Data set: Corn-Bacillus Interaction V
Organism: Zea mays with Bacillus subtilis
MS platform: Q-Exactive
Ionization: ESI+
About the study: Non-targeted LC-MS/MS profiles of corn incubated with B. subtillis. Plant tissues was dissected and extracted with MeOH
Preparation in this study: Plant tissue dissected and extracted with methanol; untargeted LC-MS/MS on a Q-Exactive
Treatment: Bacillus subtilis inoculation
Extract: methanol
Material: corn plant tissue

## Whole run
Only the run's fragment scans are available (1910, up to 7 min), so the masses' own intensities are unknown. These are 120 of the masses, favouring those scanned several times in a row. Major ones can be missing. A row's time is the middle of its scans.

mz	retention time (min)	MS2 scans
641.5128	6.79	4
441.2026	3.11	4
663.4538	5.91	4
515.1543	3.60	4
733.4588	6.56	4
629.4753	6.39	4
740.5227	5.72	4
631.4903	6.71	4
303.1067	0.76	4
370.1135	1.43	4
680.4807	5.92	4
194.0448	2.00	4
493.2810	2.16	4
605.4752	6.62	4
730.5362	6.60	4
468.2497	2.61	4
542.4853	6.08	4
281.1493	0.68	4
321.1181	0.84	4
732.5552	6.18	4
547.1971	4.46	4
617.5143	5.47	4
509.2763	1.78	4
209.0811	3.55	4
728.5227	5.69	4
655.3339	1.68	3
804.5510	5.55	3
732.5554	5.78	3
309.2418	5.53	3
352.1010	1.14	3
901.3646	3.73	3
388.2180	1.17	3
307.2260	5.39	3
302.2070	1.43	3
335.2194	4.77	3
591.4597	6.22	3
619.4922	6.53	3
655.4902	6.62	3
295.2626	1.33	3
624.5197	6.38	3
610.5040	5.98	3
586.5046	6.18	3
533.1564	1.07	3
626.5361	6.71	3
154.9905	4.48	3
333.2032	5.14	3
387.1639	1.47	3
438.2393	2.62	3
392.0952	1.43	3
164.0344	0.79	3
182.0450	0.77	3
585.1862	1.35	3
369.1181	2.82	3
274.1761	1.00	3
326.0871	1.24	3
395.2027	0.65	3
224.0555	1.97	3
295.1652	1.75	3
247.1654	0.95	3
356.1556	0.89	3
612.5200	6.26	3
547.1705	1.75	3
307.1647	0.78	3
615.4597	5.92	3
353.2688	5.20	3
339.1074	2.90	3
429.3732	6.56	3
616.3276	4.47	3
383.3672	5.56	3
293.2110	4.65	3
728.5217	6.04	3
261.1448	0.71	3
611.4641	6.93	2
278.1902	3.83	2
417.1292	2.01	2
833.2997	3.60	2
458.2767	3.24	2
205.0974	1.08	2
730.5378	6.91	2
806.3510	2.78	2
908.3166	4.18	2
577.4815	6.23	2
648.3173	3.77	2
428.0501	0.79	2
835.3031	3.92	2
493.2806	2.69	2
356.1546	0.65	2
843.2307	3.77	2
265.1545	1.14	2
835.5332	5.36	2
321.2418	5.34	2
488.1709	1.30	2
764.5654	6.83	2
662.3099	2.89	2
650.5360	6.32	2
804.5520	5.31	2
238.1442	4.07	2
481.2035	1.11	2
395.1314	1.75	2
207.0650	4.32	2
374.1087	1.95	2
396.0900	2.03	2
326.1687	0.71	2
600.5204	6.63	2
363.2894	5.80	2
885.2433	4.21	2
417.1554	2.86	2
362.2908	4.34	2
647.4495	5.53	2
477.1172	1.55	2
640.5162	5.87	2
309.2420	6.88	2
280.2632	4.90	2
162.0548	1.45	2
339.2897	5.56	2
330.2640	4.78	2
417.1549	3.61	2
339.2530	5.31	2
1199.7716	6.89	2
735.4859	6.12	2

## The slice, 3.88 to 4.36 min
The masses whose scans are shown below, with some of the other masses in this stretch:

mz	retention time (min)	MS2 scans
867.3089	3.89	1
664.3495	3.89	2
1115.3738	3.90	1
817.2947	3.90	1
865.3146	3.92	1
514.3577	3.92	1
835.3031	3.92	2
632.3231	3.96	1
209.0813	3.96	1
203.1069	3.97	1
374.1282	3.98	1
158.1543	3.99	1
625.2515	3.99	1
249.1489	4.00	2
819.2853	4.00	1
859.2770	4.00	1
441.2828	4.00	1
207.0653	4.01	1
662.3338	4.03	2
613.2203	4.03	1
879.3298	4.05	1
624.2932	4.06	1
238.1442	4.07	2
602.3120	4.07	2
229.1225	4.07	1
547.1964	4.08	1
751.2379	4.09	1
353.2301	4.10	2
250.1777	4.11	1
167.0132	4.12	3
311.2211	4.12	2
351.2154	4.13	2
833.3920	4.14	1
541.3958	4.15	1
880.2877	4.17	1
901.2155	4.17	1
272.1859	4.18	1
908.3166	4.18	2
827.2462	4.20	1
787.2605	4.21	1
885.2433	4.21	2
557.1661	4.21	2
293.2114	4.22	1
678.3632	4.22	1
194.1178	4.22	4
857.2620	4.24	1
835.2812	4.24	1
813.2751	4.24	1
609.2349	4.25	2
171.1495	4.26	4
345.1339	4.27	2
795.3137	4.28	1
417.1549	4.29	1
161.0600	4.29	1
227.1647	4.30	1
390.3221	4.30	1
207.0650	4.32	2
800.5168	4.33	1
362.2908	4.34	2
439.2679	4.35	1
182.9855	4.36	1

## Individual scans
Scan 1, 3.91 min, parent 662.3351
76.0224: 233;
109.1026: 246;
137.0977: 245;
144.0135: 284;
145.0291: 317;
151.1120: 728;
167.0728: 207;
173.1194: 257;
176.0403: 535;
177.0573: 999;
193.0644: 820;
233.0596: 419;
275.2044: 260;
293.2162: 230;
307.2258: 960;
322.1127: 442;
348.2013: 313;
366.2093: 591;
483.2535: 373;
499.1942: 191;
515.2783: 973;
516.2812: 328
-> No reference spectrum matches. Formula: undetermined.

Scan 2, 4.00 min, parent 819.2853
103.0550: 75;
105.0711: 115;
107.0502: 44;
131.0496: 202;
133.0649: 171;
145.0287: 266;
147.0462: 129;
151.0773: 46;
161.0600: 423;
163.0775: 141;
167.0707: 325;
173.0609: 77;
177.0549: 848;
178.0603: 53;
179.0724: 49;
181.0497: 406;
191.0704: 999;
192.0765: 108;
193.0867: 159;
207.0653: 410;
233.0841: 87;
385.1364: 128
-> Likely formula C43H46O16 ([M+H]+, ion C43H47O16+).
Peak formulas, by exact mass:
103.0550 C8H7+
107.0502 C7H7O+
131.0496 C9H7O+
133.0649 C9H9O+
145.0287 C9H5O2+
161.0600 C10H9O2+
167.0707 C9H11O3+
173.0609 C11H9O2+
177.0549 C10H9O3+
181.0497 C9H9O4+
191.0704 C11H11O3+
193.0867 C11H13O3+
207.0653 C11H11O4+
385.1364 C14H25O12+

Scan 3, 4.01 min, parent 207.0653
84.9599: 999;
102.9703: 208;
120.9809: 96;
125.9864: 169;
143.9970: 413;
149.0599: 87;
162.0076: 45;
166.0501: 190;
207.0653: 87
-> Reads as calcium adduct ion (CaC5H15N2O4+).

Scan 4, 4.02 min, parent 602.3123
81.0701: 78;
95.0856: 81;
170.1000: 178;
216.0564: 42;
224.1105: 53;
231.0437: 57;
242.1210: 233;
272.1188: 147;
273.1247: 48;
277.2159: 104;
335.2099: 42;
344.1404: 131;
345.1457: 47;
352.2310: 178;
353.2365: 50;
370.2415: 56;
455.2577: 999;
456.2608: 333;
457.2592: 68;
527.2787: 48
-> Best ion formula, uncertain: C28H48N3O9S+. Another ion of the same compound would help confirm this.
Peak formulas, by exact mass:
81.0701 C6H9+
95.0856 C7H11+
170.1000 C9H16NS+
224.1105 C12H18NOS+
242.1210 C12H20NO2S+
272.1188 C18H14N3+
277.2159 C18H29O2+
344.1404 C15H24N2O5S+•
455.2577 C23H39N2O5S+
527.2787 C26H43N2O7S+

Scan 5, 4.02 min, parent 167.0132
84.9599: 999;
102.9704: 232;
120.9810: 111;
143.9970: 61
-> Reads as inorganic or metal-containing ion.

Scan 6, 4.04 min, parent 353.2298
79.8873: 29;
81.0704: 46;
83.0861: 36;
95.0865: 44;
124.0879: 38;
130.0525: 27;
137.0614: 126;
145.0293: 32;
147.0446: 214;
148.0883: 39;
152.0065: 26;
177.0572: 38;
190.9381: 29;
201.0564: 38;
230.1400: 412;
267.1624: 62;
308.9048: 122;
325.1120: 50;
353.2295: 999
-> Best ion formula, uncertain: C18H34NaO5+. This spectrum alone may not be enough to confirm it.

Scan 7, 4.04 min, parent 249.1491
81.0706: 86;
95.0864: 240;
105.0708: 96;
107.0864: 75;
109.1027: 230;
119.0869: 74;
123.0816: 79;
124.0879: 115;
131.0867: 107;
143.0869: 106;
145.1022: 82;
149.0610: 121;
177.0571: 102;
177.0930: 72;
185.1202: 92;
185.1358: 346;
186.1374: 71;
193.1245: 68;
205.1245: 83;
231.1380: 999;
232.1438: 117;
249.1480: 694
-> Composition C15H21O3+; not identified further. This scan alone may not settle the call.
Peak formulas, by exact mass:
81.0706 C6H9+
95.0864 C7H11+
105.0708 C8H9+
107.0864 C8H11+
123.0816 C8H11O+
131.0867 C10H11+
145.1022 C11H13+
231.1380 C15H19O2+
249.1480 C15H21O3+ precursor
Possible structures for C15H20O3 [M+H]+ (probability):
parthenolide, C=C1C(=O)OC2C1CCC(C)=CCCC1(C)OC21: 23%
2,3-dihydroaromaticin, C=C1C(=O)OC2CC(C)C3CCC(=O)C3(C)CC12: 3%
C=C1C(=O)OC2CC3(C)OC4(C)CCC3C4CC12: 3%
C=C1C(=O)OC2C(=O)C(C)CCC=C(C)CCC12: 3%
other: 68%

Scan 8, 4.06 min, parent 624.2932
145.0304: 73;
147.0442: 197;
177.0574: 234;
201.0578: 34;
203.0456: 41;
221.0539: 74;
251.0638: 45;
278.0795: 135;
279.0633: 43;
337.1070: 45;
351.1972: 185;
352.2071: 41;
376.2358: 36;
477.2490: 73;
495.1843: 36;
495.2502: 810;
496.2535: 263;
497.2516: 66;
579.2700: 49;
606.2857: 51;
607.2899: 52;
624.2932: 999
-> Formula C31H38FN7O6 ([M+H]+), rings plus double bonds: 16. No structure assigned.
Peak formulas, by exact mass:
145.0304 C6H6FO3+
177.0574 C8H6FN4+
495.1843 C29H24FN4O3+
579.2700 C30H36FN6O5+
606.2857 C31H37FN7O5+
624.2932 C31H39FN7O6+ precursor

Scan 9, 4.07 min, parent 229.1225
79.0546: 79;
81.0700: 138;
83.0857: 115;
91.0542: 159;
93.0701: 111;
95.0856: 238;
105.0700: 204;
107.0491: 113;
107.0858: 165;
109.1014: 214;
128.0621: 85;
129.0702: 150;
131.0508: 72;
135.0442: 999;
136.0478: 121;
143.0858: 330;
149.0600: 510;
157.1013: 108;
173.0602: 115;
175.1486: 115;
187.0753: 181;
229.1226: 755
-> Composition C15H17O2+; not identified further.
Peak formulas, by exact mass:
79.0546 C6H7+
81.0700 C6H9+
83.0857 C6H11+
91.0542 C7H7+
93.0701 C7H9+
95.0856 C7H11+
105.0700 C8H9+
107.0491 C7H7O+
107.0858 C8H11+
109.1014 C8H13+
129.0702 C10H9+
135.0442 C8H7O2+
143.0858 C11H11+
149.0600 C9H9O2+
157.1013 C12H13+
173.0602 C11H9O2+
187.0753 C12H11O2+
229.1226 C15H17O2+ precursor

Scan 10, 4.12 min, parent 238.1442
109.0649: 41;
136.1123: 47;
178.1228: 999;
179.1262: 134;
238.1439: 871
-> Likely formula C13H19NO3 ([M+H]+, ion C13H20NO3+).
Peak formulas, by exact mass:
109.0649 C7H9O+
136.1123 C9H14N+
178.1228 C11H16NO+
238.1439 C13H20NO3+ precursor

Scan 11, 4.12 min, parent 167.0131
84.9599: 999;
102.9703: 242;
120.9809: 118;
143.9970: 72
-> Reads as inorganic or metal-containing ion.

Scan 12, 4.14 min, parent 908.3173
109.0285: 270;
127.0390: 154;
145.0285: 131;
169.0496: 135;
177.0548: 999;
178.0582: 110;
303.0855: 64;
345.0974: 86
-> Likely formula C42H50O21 ([M+NH4]+, ion C42H54NO21+).
Peak formulas, by exact mass:
109.0285 C6H5O2+
127.0390 C6H7O3+
145.0285 C9H5O2+
169.0496 C8H9O4+
177.0548 C10H9O3+
303.0855 C16H15O6+
345.0974 C18H17O7+

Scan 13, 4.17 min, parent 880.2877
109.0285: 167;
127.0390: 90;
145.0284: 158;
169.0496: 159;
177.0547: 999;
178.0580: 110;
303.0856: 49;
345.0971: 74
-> Tentatively COc1cc(C=CC(=O)OCC2OC(COC(C)=O)(OC3OC(COC(C)=O)C(O)C(OC(C)=O)C3OC(C)=O)C(OC(=O)C=Cc3ccc(O)c(OC)c3)C2O)ccc1O or a related isomer (C40H46O21, [M+NH4]+).
Peak formulas, by exact mass:
109.0285 C6H5O2+
127.0390 C6H7O3+
145.0284 C9H5O2+
169.0496 C8H9O4+
177.0547 C10H9O3+
303.0856 C16H15O6+
345.0971 C18H17O7+

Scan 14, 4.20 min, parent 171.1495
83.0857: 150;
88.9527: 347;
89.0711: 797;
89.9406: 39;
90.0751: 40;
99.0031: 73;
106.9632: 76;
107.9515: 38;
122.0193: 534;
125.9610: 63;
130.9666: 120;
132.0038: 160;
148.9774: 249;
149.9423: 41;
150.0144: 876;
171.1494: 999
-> Best ion formula, uncertain: C9H19N2O+. This spectrum alone may not be enough to confirm it. Much of the strong signal is not assigned to this ion.

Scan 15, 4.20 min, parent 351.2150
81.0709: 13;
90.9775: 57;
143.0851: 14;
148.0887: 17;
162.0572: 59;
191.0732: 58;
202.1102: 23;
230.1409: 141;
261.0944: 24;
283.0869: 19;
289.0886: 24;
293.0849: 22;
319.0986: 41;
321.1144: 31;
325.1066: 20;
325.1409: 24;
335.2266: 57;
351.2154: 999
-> Composition C20H31O5+; not identified further. This scan alone may not settle the call.

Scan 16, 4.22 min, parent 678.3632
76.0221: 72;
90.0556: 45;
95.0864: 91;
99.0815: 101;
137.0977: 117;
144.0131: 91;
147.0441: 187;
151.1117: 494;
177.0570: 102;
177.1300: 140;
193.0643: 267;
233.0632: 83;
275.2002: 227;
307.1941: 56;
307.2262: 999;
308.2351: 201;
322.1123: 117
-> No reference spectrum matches. Formula: undetermined. Low-mass fragments fit 99.0815 C6H11O+, 95.0864 C7H11+.

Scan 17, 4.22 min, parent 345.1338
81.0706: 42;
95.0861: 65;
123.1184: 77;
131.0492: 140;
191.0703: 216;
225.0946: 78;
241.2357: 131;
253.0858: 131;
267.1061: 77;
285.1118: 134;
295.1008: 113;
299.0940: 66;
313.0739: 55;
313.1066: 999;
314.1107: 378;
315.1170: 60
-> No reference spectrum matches. Formula: undetermined. Losses from the precursor: CH4O to 313.1066, C2H4O2 to 285.1118. Low-mass fragments fit 95.0861 C7H11+.

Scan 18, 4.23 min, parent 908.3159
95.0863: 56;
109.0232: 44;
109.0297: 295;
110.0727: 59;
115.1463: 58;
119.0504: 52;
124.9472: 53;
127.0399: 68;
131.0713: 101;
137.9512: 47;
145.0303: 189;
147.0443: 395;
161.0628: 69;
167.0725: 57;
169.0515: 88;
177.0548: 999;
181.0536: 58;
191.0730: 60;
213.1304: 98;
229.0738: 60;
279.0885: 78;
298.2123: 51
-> Likely formula C42H50O21 ([M+NH4]+, ion C42H54NO21+). Likely class: Carboxylic acids and derivatives. This scan alone may not settle the call.
Peak formulas, by exact mass:
95.0863 C7H11+
127.0399 C6H7O3+
131.0713 C6H11O3+
147.0443 C9H7O2+
177.0548 C10H9O3+

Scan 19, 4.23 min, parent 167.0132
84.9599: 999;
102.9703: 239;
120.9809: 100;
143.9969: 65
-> Reads as inorganic or metal-containing ion.

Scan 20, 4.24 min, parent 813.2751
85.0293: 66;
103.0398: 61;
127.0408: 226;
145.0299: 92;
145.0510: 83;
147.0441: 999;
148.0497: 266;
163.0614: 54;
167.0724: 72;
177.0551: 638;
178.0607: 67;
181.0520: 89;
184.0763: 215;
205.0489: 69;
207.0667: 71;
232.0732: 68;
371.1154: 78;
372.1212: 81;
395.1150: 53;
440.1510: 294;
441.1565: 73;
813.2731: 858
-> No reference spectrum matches. Formula: undetermined. Low-mass fragments fit 103.0398 C4H7O3+, 85.0293 C4H5O2+.

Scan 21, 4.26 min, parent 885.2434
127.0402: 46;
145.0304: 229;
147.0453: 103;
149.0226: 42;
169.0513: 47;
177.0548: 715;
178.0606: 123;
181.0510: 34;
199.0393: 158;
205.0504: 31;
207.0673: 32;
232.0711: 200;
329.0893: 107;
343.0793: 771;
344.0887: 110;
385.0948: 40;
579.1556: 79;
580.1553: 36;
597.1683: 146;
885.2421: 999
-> Elutes with scan 13, and together they fit one molecule, C40H46O21, as [M+NH4]+ there and [M+Na]+ here. Tentatively COc1cc(C=CC(=O)OCC2OC(COC(C)=O)(OC3OC(COC(C)=O)C(O)C(OC(C)=O)C3OC(C)=O)C(OC(=O)C=Cc3ccc(O)c(OC)c3)C2O)ccc1O or a related isomer (C40H46O21, [M+Na]+). Likely class: Carboxylic acids and derivatives.
Peak formulas, by exact mass:
149.0226 C8H5O3+
177.0548 C10H9O3+
199.0393 C12H7O3+
205.0504 C11H9O4+
232.0711 C11H13NaO4+•
385.0948 C11H22NaO13+
597.1683 C23H33O18+
885.2421 C40H46NaO21+ precursor

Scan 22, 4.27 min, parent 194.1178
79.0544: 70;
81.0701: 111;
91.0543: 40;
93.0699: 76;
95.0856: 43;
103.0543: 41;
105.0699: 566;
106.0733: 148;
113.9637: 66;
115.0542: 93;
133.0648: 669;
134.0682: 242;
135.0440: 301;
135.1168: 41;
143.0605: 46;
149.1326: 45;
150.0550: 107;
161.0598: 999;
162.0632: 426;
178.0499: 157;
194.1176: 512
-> Composition C11H16NO2+; not identified further.

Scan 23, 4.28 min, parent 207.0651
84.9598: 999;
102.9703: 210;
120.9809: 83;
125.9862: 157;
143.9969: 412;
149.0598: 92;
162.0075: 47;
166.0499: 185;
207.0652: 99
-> Reads as calcium adduct ion (CaC5H15N2O4+).

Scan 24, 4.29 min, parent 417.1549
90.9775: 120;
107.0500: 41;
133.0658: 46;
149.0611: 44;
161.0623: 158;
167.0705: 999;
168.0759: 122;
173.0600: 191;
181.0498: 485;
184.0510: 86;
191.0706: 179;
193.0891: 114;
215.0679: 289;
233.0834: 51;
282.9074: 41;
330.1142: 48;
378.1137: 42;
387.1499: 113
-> Best ion formula, uncertain: C22H25O8+. This spectrum alone may not be enough to confirm it.
Peak formulas, by exact mass:
107.0500 C7H7O+
133.0658 C9H9O+
167.0705 C9H11O3+
173.0600 C11H9O2+
181.0498 C9H9O4+
191.0706 C11H11O3+

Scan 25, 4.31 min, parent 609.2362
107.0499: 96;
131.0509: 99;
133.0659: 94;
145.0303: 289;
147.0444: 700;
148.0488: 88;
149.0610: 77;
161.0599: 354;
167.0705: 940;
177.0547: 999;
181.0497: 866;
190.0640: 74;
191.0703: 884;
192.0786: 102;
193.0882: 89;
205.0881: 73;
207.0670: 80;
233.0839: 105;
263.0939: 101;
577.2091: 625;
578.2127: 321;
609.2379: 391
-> Best ion formula, uncertain: C33H37O11+.
Peak formulas, by exact mass:
107.0499 C7H7O+
133.0659 C9H9O+
147.0444 C9H7O2+
161.0599 C10H9O2+
167.0705 C9H11O3+
177.0547 C10H9O3+
181.0497 C9H9O4+
191.0703 C11H11O3+
192.0786 C11H12O3+•
577.2091 C32H33O10+
578.2127 C32H34O10+•
609.2379 C33H37O11+ precursor

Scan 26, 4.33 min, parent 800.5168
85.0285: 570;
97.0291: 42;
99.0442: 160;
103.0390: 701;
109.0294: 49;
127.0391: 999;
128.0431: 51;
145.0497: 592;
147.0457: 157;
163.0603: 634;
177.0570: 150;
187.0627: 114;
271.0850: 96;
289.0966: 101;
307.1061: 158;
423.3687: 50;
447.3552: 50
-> Likely formula C42H70O13 ([M+NH4]+, ion C42H74NO13+).
Peak formulas, by exact mass:
85.0285 C4H5O2+
97.0291 C5H5O2+
99.0442 C5H7O2+
103.0390 C4H7O3+
109.0294 C6H5O2+
127.0391 C6H7O3+
145.0497 C6H9O4+
163.0603 C6H11O5+
177.0570 C13H7N+•
187.0627 C11H9NO2+•
289.0966 C15H15NO5+•
307.1061 C15H17NO6+•

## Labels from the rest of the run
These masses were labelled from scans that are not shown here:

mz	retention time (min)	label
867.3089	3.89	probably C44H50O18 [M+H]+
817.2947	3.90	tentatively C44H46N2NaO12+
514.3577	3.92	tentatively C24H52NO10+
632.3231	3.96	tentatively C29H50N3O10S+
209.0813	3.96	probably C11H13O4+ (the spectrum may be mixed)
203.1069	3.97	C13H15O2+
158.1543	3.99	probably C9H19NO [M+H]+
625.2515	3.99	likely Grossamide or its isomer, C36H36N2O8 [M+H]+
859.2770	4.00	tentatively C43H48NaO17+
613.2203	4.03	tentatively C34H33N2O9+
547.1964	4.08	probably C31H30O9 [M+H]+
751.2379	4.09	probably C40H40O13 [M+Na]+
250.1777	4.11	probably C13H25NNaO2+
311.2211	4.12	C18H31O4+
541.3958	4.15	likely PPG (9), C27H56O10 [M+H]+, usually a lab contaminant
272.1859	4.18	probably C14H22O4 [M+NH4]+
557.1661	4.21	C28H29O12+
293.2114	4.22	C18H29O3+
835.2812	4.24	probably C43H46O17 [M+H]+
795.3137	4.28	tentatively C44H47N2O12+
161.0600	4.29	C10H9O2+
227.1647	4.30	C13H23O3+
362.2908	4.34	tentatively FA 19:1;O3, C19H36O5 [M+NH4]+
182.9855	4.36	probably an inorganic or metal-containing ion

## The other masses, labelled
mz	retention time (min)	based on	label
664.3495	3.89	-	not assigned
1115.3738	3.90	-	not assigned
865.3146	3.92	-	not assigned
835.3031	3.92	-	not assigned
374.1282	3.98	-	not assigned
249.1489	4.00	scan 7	probably C15H21O3+
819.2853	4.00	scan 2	probably C43H46O16 [M+H]+
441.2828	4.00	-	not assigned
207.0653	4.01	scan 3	probably a calcium adduct ion
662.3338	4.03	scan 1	not assigned
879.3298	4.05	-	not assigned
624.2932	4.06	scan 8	probably C31H38FN7O6 [M+H]+
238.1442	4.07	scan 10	probably C13H19NO3 [M+H]+
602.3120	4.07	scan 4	tentatively C28H48N3O9S+
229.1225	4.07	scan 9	C15H17O2+
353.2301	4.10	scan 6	tentatively C18H34NaO5+
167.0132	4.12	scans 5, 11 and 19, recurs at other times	probably an inorganic or metal-containing ion (perhaps background, or a peak's tail)
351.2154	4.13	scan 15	probably C20H31O5+
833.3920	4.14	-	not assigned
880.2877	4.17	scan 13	tentatively COc1cc(C=CC(=O)OCC2OC(COC(C)=O)(OC3OC(COC(C)=O)C(O)C(OC(C)=O)C3OC(C)=O)C(OC(=O)C=Cc3ccc(O)c(OC)c3)C2O)ccc1O or an isomer, C40H46O21 [M+NH4]+
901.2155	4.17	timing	probably [M+K]+ of the molecule that gives 880.2877 (C40H46O21)
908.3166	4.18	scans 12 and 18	probably C42H50O21 [M+NH4]+
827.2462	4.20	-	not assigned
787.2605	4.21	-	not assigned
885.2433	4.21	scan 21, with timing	probably [M+Na]+ of the molecule that gives 880.2877 (C40H46O21)
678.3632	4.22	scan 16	not assigned
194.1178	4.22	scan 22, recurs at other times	probably C11H16NO2+ (perhaps background, or a peak's tail)
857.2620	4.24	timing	probably [M+Na]+ of the molecule that gives 835.2812 (C43H46O17)
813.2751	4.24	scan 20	not assigned
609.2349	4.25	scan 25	tentatively C33H37O11+
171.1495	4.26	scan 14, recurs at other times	tentatively C9H19N2O+ (the spectrum may be mixed) (perhaps background, or a peak's tail)
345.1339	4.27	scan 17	not assigned
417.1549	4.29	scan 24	tentatively C22H25O8+
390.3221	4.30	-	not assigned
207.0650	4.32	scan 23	probably a calcium adduct ion
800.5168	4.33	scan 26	probably C42H70O13 [M+NH4]+
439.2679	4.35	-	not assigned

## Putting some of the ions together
- At 4.17 min, 3 masses probably come from one molecule, tentatively COc1cc(C=CC(=O)OCC2OC(COC(C)=O)(OC3OC(COC(C)=O)C(O)C(OC(C)=O)C3OC(C)=O)C(OC(=O)C=Cc3ccc(O)c(OC)c3)C2O)ccc1O or an isomer (C40H46O21): 880.2877 [M+NH4]+, 885.2433 [M+Na]+ and 901.2155 [M+K]+.
- At 4.24 min, 2 masses probably come from one molecule, C43H46O17: 835.2812 [M+H]+ and 857.2620 [M+Na]+.